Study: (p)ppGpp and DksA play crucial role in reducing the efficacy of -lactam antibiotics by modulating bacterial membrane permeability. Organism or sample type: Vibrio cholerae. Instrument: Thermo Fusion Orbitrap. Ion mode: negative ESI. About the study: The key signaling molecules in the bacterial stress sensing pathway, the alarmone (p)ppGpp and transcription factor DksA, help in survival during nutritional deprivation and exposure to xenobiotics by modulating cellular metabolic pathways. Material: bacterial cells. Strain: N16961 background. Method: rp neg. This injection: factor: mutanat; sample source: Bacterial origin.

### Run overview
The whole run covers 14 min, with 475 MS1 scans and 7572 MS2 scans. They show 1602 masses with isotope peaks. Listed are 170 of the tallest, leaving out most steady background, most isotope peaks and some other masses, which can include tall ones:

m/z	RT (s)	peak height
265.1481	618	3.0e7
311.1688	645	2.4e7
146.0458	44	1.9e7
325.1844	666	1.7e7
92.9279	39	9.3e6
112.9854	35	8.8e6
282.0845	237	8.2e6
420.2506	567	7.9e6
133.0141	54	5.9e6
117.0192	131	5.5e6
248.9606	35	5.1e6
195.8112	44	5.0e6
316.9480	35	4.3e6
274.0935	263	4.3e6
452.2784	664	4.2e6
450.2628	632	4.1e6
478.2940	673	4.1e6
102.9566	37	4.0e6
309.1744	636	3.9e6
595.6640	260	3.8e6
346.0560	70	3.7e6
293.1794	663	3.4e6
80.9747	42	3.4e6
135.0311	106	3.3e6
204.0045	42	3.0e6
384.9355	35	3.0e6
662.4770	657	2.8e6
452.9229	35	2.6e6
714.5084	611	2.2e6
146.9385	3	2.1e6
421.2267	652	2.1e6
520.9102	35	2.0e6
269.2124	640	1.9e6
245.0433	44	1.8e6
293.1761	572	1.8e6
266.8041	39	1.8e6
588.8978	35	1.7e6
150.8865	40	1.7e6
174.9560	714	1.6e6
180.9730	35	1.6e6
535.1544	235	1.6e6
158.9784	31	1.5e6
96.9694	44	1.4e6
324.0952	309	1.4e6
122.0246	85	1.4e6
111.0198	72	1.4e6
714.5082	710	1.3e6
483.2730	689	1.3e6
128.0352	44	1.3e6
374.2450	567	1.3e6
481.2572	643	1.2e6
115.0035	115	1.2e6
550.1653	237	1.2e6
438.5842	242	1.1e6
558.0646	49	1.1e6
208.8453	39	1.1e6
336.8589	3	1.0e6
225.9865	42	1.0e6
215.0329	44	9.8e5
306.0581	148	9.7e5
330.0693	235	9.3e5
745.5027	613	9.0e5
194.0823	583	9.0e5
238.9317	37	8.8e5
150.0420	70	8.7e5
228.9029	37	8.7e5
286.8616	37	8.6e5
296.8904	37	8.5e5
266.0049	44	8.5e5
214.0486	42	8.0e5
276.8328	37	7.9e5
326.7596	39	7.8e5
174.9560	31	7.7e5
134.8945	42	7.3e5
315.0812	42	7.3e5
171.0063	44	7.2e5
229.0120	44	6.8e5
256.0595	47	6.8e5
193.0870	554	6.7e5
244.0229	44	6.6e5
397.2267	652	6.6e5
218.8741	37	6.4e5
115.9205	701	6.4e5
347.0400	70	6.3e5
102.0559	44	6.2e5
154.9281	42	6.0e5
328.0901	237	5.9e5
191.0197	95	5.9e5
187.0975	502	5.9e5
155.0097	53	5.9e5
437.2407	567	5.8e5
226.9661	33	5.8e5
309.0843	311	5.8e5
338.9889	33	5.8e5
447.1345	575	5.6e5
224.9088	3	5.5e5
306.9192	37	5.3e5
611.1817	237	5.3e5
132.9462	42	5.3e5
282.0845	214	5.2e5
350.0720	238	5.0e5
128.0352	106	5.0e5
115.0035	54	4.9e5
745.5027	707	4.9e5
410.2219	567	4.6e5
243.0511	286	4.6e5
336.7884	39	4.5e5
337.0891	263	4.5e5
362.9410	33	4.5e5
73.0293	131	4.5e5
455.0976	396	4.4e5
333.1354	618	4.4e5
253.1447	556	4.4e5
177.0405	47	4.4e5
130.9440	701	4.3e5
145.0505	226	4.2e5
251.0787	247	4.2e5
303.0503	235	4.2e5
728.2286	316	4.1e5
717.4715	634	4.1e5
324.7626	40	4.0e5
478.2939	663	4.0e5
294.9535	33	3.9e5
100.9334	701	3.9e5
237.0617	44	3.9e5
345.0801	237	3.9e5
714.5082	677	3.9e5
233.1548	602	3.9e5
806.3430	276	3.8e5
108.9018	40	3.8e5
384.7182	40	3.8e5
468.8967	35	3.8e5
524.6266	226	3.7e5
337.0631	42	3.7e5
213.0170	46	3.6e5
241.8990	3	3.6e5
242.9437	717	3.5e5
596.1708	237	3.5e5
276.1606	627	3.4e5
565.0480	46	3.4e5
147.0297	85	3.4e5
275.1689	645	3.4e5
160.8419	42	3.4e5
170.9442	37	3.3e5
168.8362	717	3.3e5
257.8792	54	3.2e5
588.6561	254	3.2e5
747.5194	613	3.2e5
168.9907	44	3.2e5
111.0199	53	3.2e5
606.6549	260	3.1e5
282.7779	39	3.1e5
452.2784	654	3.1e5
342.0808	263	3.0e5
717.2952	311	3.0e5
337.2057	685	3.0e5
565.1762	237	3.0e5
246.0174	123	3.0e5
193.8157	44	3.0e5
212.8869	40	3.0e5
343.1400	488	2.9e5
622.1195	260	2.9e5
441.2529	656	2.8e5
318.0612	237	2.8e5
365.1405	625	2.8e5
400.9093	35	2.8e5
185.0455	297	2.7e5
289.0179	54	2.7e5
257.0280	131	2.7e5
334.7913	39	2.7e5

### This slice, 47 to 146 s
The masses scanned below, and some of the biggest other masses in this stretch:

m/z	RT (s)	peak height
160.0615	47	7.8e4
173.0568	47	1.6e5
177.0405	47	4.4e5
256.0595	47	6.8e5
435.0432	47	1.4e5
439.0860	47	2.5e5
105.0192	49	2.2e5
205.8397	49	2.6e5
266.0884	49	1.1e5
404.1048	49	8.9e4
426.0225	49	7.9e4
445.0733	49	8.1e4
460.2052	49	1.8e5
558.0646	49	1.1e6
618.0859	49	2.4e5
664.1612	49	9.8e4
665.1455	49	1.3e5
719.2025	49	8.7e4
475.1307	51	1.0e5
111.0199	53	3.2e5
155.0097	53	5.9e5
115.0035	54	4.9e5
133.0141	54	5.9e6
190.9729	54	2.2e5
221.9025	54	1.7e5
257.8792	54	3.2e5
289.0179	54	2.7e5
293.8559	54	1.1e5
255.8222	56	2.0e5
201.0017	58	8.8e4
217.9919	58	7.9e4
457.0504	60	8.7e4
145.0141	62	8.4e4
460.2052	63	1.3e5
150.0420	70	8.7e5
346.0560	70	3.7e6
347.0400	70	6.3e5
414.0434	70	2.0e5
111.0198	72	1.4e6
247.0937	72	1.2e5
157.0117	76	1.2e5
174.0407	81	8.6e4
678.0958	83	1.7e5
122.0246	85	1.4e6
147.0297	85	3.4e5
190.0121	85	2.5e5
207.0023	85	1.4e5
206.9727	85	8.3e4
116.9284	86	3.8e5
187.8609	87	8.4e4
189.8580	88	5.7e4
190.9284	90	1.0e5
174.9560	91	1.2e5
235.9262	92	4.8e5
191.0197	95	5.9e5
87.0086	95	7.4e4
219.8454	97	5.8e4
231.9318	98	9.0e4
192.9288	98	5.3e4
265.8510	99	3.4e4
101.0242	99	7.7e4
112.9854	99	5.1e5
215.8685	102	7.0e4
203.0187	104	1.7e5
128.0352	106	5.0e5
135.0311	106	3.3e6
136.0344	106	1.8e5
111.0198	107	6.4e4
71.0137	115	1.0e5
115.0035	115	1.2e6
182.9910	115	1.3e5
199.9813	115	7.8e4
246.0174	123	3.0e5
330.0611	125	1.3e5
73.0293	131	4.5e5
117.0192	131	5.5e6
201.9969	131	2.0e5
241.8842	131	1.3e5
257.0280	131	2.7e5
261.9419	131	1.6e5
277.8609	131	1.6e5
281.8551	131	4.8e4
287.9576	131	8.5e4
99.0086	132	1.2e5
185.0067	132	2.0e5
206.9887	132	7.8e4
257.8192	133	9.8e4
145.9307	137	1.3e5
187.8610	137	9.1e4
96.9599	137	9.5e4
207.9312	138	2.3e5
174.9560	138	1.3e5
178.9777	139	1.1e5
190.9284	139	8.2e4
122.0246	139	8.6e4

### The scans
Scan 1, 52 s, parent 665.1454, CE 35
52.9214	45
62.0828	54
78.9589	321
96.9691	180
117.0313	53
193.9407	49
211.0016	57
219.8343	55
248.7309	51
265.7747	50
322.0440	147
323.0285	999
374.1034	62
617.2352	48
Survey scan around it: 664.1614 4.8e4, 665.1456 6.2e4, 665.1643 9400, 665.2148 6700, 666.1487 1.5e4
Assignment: Candidate ion formulas, none certain: C21H34N2O20P-, score 0.38. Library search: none.

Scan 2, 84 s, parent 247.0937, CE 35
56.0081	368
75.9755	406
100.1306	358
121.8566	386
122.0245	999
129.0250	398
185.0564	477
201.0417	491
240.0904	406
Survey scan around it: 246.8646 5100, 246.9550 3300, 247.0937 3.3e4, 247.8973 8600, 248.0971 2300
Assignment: Best ion formula, uncertain: C9H15N2O6-. This scan alone may not settle the call. Some main peaks are unassigned, so the spectrum may be mixed.

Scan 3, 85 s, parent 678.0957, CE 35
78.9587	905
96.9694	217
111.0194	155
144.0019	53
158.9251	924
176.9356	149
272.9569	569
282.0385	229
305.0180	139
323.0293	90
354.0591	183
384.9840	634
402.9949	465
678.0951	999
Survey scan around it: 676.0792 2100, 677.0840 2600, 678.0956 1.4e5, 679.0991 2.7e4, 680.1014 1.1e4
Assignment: Ion C20H30N3O19P2-, likely [M-H]- of C20H31N3O19P2; structure open. Confidence 0.99.
Peaks: 678.0951 precursor | 354.0591 C11H17NO10P- | 323.0293 C7H17O10P2- | 305.0180 C9H10N2O8P- | 282.0385 C8H13NO8P- | 111.0194 C4H3N2O2- | 96.9694 H2O4P- | 78.9587 O3P-
Chance of each structure for C20H31N3O19P2 [M-H]-: UDP-N-acetylmuramic acid, CC(=O)NC1C(OP(=O)(O)OP(=O)(O)OCC2OC(n3ccc(=O)[nH]c3=O)C(O)C2O)OC(CO)C(O)C1OC(C)C(=O)O, p=0.52 | CC(=O)NC1C(OP(=O)(O)OP(=O)(O)OCC2OC(n3ccc(=O)[nH]c3=O)C(O)C2O)OC(CO)C(O)C1OC(=O)CCO, p=0.07 | not listed, p=0.41

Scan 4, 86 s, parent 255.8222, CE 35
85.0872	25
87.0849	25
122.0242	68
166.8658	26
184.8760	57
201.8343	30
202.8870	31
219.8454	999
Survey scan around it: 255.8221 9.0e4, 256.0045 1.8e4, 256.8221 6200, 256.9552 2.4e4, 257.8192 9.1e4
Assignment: Likely inorganic or metal-containing ion. Confidence 0.80.

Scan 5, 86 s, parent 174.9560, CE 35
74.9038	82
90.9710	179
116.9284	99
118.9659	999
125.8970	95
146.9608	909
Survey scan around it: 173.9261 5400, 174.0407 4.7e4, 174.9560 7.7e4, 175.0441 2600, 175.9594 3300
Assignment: Likely calcium adduct ion: CaC3H3O6-. Confidence 0.89.

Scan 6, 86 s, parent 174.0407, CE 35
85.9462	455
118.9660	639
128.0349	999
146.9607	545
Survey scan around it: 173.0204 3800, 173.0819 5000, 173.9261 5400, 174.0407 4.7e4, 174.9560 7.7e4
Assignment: Best ion formula, uncertain: C6H8NO5-. Some main peaks are unassigned, so the spectrum may be mixed.

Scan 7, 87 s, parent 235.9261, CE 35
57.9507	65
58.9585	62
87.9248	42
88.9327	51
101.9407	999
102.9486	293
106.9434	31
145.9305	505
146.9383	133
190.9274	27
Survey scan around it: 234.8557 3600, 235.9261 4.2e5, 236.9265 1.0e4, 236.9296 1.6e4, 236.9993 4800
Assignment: Likely inorganic or metal-containing ion. Confidence 0.80.

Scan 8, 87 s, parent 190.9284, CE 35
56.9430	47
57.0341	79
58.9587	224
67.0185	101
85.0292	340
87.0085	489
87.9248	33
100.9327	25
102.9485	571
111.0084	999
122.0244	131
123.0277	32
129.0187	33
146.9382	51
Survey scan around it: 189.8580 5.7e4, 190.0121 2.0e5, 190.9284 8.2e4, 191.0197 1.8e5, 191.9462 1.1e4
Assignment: Likely inorganic or metal-containing ion. Confidence 0.80. The spectrum may be mixed.

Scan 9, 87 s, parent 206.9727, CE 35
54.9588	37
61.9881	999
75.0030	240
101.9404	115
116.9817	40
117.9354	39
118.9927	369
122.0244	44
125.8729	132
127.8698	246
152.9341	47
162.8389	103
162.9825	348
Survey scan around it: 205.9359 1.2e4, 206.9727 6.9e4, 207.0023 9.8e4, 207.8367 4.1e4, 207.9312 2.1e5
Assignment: Likely inorganic or metal-containing ion. This scan alone may not settle the call. Confidence 0.78. The spectrum may be mixed.

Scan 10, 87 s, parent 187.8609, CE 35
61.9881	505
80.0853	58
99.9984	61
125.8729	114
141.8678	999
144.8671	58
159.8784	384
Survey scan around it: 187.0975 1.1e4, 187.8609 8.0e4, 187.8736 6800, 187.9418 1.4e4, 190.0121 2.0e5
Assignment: Likely inorganic or metal-containing ion. Confidence 0.80.

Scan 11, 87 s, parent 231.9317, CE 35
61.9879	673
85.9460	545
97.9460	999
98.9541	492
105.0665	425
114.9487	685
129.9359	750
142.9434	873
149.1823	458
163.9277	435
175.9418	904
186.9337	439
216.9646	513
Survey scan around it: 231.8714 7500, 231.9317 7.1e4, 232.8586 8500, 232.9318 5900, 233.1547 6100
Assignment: Likely inorganic or metal-containing ion. Confidence 0.80.

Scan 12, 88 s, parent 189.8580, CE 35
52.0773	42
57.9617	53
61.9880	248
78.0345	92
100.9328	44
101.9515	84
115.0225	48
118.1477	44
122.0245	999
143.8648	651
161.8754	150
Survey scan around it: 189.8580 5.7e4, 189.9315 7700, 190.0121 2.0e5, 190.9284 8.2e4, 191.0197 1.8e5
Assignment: Likely inorganic or metal-containing ion. This scan alone may not settle the call. Confidence 0.78. The spectrum may be mixed.

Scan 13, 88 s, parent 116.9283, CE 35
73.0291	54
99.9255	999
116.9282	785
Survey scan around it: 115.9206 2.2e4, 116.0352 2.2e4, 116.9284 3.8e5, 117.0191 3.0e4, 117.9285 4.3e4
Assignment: Likely inorganic or metal-containing ion. Confidence 0.65.

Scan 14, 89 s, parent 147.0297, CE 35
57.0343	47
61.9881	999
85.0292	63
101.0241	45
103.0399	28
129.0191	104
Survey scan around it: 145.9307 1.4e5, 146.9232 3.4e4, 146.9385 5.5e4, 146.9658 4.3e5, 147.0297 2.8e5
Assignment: Ion formula C5H7O5-; adduct and structure open. Some main peaks are unassigned, so the spectrum may be mixed. The spectrum may be mixed.

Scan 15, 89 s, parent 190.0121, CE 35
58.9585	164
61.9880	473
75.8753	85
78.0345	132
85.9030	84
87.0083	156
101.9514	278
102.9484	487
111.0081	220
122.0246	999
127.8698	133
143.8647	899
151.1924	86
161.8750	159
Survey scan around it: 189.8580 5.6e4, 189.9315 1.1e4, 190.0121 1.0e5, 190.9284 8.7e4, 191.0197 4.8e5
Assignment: Best ion formula, uncertain: C7H5NNaO4-. This ion alone may not settle the call. Some main peaks are unassigned, so the spectrum may be mixed.

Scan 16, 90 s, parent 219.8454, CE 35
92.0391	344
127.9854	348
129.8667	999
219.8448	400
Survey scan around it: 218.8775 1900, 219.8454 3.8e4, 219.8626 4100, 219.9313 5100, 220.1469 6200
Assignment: Likely inorganic or metal-containing ion. This scan alone may not settle the call. Confidence 0.78.

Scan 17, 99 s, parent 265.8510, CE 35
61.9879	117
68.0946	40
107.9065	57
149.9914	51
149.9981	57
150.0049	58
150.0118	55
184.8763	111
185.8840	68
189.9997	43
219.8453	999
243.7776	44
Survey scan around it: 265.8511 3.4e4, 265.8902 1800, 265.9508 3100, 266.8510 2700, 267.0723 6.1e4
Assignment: Likely inorganic or metal-containing ion. Confidence 0.80.

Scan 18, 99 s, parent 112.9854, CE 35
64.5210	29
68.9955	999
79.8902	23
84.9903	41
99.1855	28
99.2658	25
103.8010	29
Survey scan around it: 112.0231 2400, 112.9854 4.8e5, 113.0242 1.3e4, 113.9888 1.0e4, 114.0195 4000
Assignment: [M-H]- of C2HF3O2; best candidate, uncertain: Trifluoroacetic acid, O=C(O)C(F)(F)F. Confidence 0.51.
Peaks: 84.9903 CF3O- (CO lost) | 68.9955 CF3- (CO2 lost)
Chance of each structure for C2HF3O2 [M-H]-: Trifluoroacetic acid, O=C(O)C(F)(F)F, p=0.51 | not listed, p=0.49

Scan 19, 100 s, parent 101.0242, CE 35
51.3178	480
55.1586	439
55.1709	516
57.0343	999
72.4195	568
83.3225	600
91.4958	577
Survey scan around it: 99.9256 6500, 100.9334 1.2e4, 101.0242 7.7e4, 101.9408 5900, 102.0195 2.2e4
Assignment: Ion formula C4H5O3-; adduct and structure open. This scan alone may not settle the call. Some main peaks are unassigned, so the spectrum may be mixed.

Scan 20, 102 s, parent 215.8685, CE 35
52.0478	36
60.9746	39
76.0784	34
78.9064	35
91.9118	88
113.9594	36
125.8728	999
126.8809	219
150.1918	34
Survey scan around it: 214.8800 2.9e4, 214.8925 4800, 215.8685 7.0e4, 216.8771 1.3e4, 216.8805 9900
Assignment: Likely inorganic or metal-containing ion. Confidence 0.80.

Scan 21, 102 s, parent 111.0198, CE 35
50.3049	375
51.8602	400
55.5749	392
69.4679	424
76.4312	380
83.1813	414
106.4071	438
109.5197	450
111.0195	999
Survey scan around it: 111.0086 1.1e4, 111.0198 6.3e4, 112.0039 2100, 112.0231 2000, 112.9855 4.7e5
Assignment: Best ion formula, uncertain: C4H3N2O2-. May be an in-source fragment. Some main peaks are unassigned, so the spectrum may be mixed.

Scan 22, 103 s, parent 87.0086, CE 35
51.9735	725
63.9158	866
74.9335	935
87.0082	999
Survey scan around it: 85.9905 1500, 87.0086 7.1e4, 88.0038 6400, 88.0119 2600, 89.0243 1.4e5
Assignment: Ion formula C3H3O3-; adduct and structure open. May be an in-source fragment. Some main peaks are unassigned, so the spectrum may be mixed.

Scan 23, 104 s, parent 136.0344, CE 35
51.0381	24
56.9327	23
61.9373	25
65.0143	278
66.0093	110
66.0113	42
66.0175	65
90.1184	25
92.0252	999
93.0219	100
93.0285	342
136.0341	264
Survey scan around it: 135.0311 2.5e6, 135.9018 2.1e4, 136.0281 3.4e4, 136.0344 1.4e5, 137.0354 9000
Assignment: Ion C5H3N4O-, likely [M-H]- of C5H4N4O; structure open. Confidence 0.93. Likely class: Imidazopyrimidines. The selected precursor is its M+1 isotope peak.

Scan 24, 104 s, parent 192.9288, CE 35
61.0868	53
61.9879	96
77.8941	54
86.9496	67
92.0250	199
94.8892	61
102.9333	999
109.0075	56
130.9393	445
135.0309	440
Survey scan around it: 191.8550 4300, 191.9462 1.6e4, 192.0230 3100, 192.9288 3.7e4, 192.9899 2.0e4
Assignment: Likely inorganic or metal-containing ion. Confidence 0.80.

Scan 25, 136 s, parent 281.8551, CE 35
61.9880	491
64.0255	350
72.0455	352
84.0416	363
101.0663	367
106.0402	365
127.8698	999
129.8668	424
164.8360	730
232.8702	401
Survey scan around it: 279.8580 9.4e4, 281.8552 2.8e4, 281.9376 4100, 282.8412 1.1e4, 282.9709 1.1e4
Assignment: Likely inorganic or metal-containing ion. This scan alone may not settle the call. Confidence 0.78.

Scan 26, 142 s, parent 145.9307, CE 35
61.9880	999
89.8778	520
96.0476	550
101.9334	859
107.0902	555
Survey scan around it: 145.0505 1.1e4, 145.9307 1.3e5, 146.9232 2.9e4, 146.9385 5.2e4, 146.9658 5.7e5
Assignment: Likely inorganic or metal-containing ion. This scan alone may not settle the call. Confidence 0.78.

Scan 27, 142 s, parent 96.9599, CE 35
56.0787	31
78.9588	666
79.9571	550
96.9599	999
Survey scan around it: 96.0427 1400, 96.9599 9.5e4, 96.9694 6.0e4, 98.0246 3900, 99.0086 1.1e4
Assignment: Likely inorganic or metal-containing ion. This scan alone may not settle the call. Confidence 0.78.

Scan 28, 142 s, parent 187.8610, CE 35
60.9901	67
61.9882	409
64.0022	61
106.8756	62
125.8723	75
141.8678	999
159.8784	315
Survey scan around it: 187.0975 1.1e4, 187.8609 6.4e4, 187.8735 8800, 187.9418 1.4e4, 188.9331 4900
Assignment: Likely inorganic or metal-containing ion. Confidence 0.80.

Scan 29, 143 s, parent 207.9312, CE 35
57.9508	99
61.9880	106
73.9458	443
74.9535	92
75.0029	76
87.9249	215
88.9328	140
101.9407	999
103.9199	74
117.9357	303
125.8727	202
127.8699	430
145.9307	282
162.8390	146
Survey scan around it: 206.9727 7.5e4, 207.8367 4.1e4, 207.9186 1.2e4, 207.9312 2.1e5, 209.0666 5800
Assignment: Likely inorganic or metal-containing ion. Confidence 0.80.

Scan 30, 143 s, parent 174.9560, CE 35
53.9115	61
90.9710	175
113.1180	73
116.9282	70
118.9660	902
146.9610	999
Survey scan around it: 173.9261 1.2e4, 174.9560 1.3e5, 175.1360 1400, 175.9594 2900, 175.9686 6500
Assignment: Likely calcium adduct ion: CaC3H3O6-. Confidence 0.89.

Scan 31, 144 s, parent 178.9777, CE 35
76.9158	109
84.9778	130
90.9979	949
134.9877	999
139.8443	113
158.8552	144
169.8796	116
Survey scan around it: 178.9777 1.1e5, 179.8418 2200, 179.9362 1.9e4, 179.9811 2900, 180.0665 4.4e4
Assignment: Likely inorganic or metal-containing ion. Confidence 0.65.

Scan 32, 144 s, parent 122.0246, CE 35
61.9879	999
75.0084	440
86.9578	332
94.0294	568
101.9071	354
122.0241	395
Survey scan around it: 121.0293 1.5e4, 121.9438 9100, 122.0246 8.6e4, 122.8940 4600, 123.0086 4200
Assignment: Best ion formula, uncertain: C6H4NO2-. This scan alone may not settle the call. Some main peaks are unassigned, so the spectrum may be mixed.

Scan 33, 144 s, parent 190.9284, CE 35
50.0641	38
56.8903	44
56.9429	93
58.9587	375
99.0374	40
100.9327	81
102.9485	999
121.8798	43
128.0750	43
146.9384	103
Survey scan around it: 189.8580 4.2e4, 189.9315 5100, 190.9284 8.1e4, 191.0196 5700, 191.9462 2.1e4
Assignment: Likely inorganic or metal-containing ion. Confidence 0.80.

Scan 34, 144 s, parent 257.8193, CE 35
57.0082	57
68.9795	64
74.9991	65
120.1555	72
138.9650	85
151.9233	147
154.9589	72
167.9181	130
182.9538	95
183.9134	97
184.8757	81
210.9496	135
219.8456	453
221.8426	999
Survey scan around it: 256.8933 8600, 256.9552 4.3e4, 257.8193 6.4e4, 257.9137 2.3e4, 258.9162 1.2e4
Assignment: Likely inorganic or metal-containing ion. Confidence 0.80.

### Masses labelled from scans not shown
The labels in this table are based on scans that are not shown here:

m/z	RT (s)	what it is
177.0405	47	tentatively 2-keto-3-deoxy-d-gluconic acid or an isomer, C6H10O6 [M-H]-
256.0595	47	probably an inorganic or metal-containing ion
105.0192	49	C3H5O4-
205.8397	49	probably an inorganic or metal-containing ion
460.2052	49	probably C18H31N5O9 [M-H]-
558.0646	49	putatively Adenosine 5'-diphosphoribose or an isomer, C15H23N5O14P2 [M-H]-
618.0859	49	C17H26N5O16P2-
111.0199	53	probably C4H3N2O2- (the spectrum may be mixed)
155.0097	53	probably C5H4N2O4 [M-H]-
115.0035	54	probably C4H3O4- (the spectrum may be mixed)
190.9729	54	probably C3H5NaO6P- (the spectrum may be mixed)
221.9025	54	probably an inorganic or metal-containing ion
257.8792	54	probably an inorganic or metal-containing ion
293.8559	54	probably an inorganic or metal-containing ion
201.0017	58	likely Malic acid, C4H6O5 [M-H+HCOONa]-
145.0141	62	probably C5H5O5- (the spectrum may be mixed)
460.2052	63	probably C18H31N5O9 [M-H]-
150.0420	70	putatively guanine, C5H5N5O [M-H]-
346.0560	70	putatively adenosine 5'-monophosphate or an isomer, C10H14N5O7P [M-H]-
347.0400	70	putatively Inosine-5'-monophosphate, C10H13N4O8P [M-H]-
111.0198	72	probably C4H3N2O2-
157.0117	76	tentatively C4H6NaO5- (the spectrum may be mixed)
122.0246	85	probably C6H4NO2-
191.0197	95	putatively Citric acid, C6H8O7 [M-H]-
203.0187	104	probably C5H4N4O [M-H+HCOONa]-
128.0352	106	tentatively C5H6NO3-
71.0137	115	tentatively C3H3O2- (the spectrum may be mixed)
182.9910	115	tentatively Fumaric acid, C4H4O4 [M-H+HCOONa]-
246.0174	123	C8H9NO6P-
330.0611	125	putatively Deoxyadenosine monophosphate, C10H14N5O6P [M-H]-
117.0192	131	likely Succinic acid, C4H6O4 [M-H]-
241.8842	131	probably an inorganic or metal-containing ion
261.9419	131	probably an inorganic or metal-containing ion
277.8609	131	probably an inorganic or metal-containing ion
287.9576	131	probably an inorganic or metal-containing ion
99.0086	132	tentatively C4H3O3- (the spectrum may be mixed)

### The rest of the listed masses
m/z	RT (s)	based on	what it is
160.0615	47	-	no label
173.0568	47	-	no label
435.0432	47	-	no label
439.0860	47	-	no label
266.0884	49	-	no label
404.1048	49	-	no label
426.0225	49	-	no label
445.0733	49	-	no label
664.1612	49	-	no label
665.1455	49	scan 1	no label
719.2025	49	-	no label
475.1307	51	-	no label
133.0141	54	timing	probably [M-H]- of the molecule that gives 201.0017 (likely Malic acid)
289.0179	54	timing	probably [2M+Na-2H]- of the molecule that gives 201.0017 (likely Malic acid)
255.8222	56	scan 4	probably an inorganic or metal-containing ion
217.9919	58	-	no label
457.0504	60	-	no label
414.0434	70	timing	probably [M-H+HCOONa]- of the molecule that gives 346.0560 (putatively adenosine 5'-monophosphate or an isomer)
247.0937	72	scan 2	tentatively C9H15N2O6- (the spectrum may be mixed)
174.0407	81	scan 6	tentatively C6H8NO5- (the spectrum may be mixed)
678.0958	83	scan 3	probably C20H31N3O19P2 [M-H]-
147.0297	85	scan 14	probably C5H7O5- (the spectrum may be mixed)
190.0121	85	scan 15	tentatively C7H5NNaO4- (the spectrum may be mixed)
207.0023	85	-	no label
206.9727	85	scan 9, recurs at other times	probably an inorganic or metal-containing ion (perhaps background, or a peak's tail)
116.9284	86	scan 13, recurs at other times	probably an inorganic or metal-containing ion (perhaps background, or a peak's tail)
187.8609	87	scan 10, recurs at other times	probably an inorganic or metal-containing ion (perhaps background, or a peak's tail)
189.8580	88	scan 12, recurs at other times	probably an inorganic or metal-containing ion (perhaps background, or a peak's tail)
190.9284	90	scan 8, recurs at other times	probably an inorganic or metal-containing ion (perhaps background, or a peak's tail)
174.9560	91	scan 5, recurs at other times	probably a calcium adduct ion (perhaps background, or a peak's tail)
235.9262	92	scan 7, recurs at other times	probably an inorganic or metal-containing ion (perhaps background, or a peak's tail)
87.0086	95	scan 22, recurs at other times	probably C3H3O3- (the spectrum may be mixed) (perhaps background, or a peak's tail)
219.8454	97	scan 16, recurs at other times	probably an inorganic or metal-containing ion (perhaps background, or a peak's tail)
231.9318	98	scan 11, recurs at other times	probably an inorganic or metal-containing ion (perhaps background, or a peak's tail)
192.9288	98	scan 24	probably an inorganic or metal-containing ion
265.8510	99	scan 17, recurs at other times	probably an inorganic or metal-containing ion (perhaps background, or a peak's tail)
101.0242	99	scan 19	probably C4H5O3- (the spectrum may be mixed)
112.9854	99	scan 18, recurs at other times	tentatively Trifluoroacetic acid, C2HF3O2 [M-H]-, usually a lab contaminant (perhaps background, or a peak's tail)
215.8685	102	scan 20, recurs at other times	probably an inorganic or metal-containing ion (perhaps background, or a peak's tail)
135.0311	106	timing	probably [M-H]- of the molecule that gives 203.0187 (C5H4N4O)
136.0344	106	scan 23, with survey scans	probably an isotope peak of 135.0311
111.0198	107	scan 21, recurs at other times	tentatively C4H3N2O2- (the spectrum may be mixed) (perhaps background, or a peak's tail)
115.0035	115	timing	probably [M-H]- of the molecule that gives 182.9910 (tentatively Fumaric acid)
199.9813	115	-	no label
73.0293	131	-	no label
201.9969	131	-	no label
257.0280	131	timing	probably [2M+Na-2H]- of the molecule that gives 117.0192 (likely Succinic acid)
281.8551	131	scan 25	probably an inorganic or metal-containing ion
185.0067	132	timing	probably [M-H+HCOONa]- of the molecule that gives 117.0192 (likely Succinic acid)
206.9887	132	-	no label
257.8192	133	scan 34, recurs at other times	probably an inorganic or metal-containing ion (perhaps background, or a peak's tail)
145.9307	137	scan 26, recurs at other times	probably an inorganic or metal-containing ion (perhaps background, or a peak's tail)
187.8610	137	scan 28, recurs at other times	probably an inorganic or metal-containing ion (perhaps background, or a peak's tail)
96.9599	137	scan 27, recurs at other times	probably an inorganic or metal-containing ion (perhaps background, or a peak's tail)
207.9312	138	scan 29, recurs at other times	probably an inorganic or metal-containing ion (perhaps background, or a peak's tail)
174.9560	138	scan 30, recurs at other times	probably a calcium adduct ion (perhaps background, or a peak's tail)
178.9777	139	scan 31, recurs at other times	probably an inorganic or metal-containing ion (perhaps background, or a peak's tail)
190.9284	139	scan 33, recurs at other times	probably an inorganic or metal-containing ion (perhaps background, or a peak's tail)
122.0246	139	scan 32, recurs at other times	tentatively C6H4NO2- (the spectrum may be mixed) (perhaps background, or a peak's tail)

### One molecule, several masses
- At 58 s, 3 masses probably come from one molecule, likely Malic acid (C4H6O5): 201.0017 [M-H+HCOONa]-, 133.0141 [M-H]- and 289.0179 [2M+Na-2H]-.
- At 70 s, 2 masses probably come from one molecule, putatively adenosine 5'-monophosphate or an isomer (C10H14N5O7P): 346.0560 [M-H]- and 414.0434 [M-H+HCOONa]-.
- At 104 s, 2 masses probably come from one molecule, C5H4N4O: 203.0187 [M-H+HCOONa]- and 135.0311 [M-H]-.
- At 115 s, 2 masses probably come from one molecule, tentatively Fumaric acid (C4H4O4): 182.9910 [M-H+HCOONa]- and 115.0035 [M-H]-.
- At 131 s, 3 masses probably come from one molecule, likely Succinic acid (C4H6O4): 117.0192 [M-H]-, 185.0067 [M-H+HCOONa]- and 257.0280 [2M+Na-2H]-.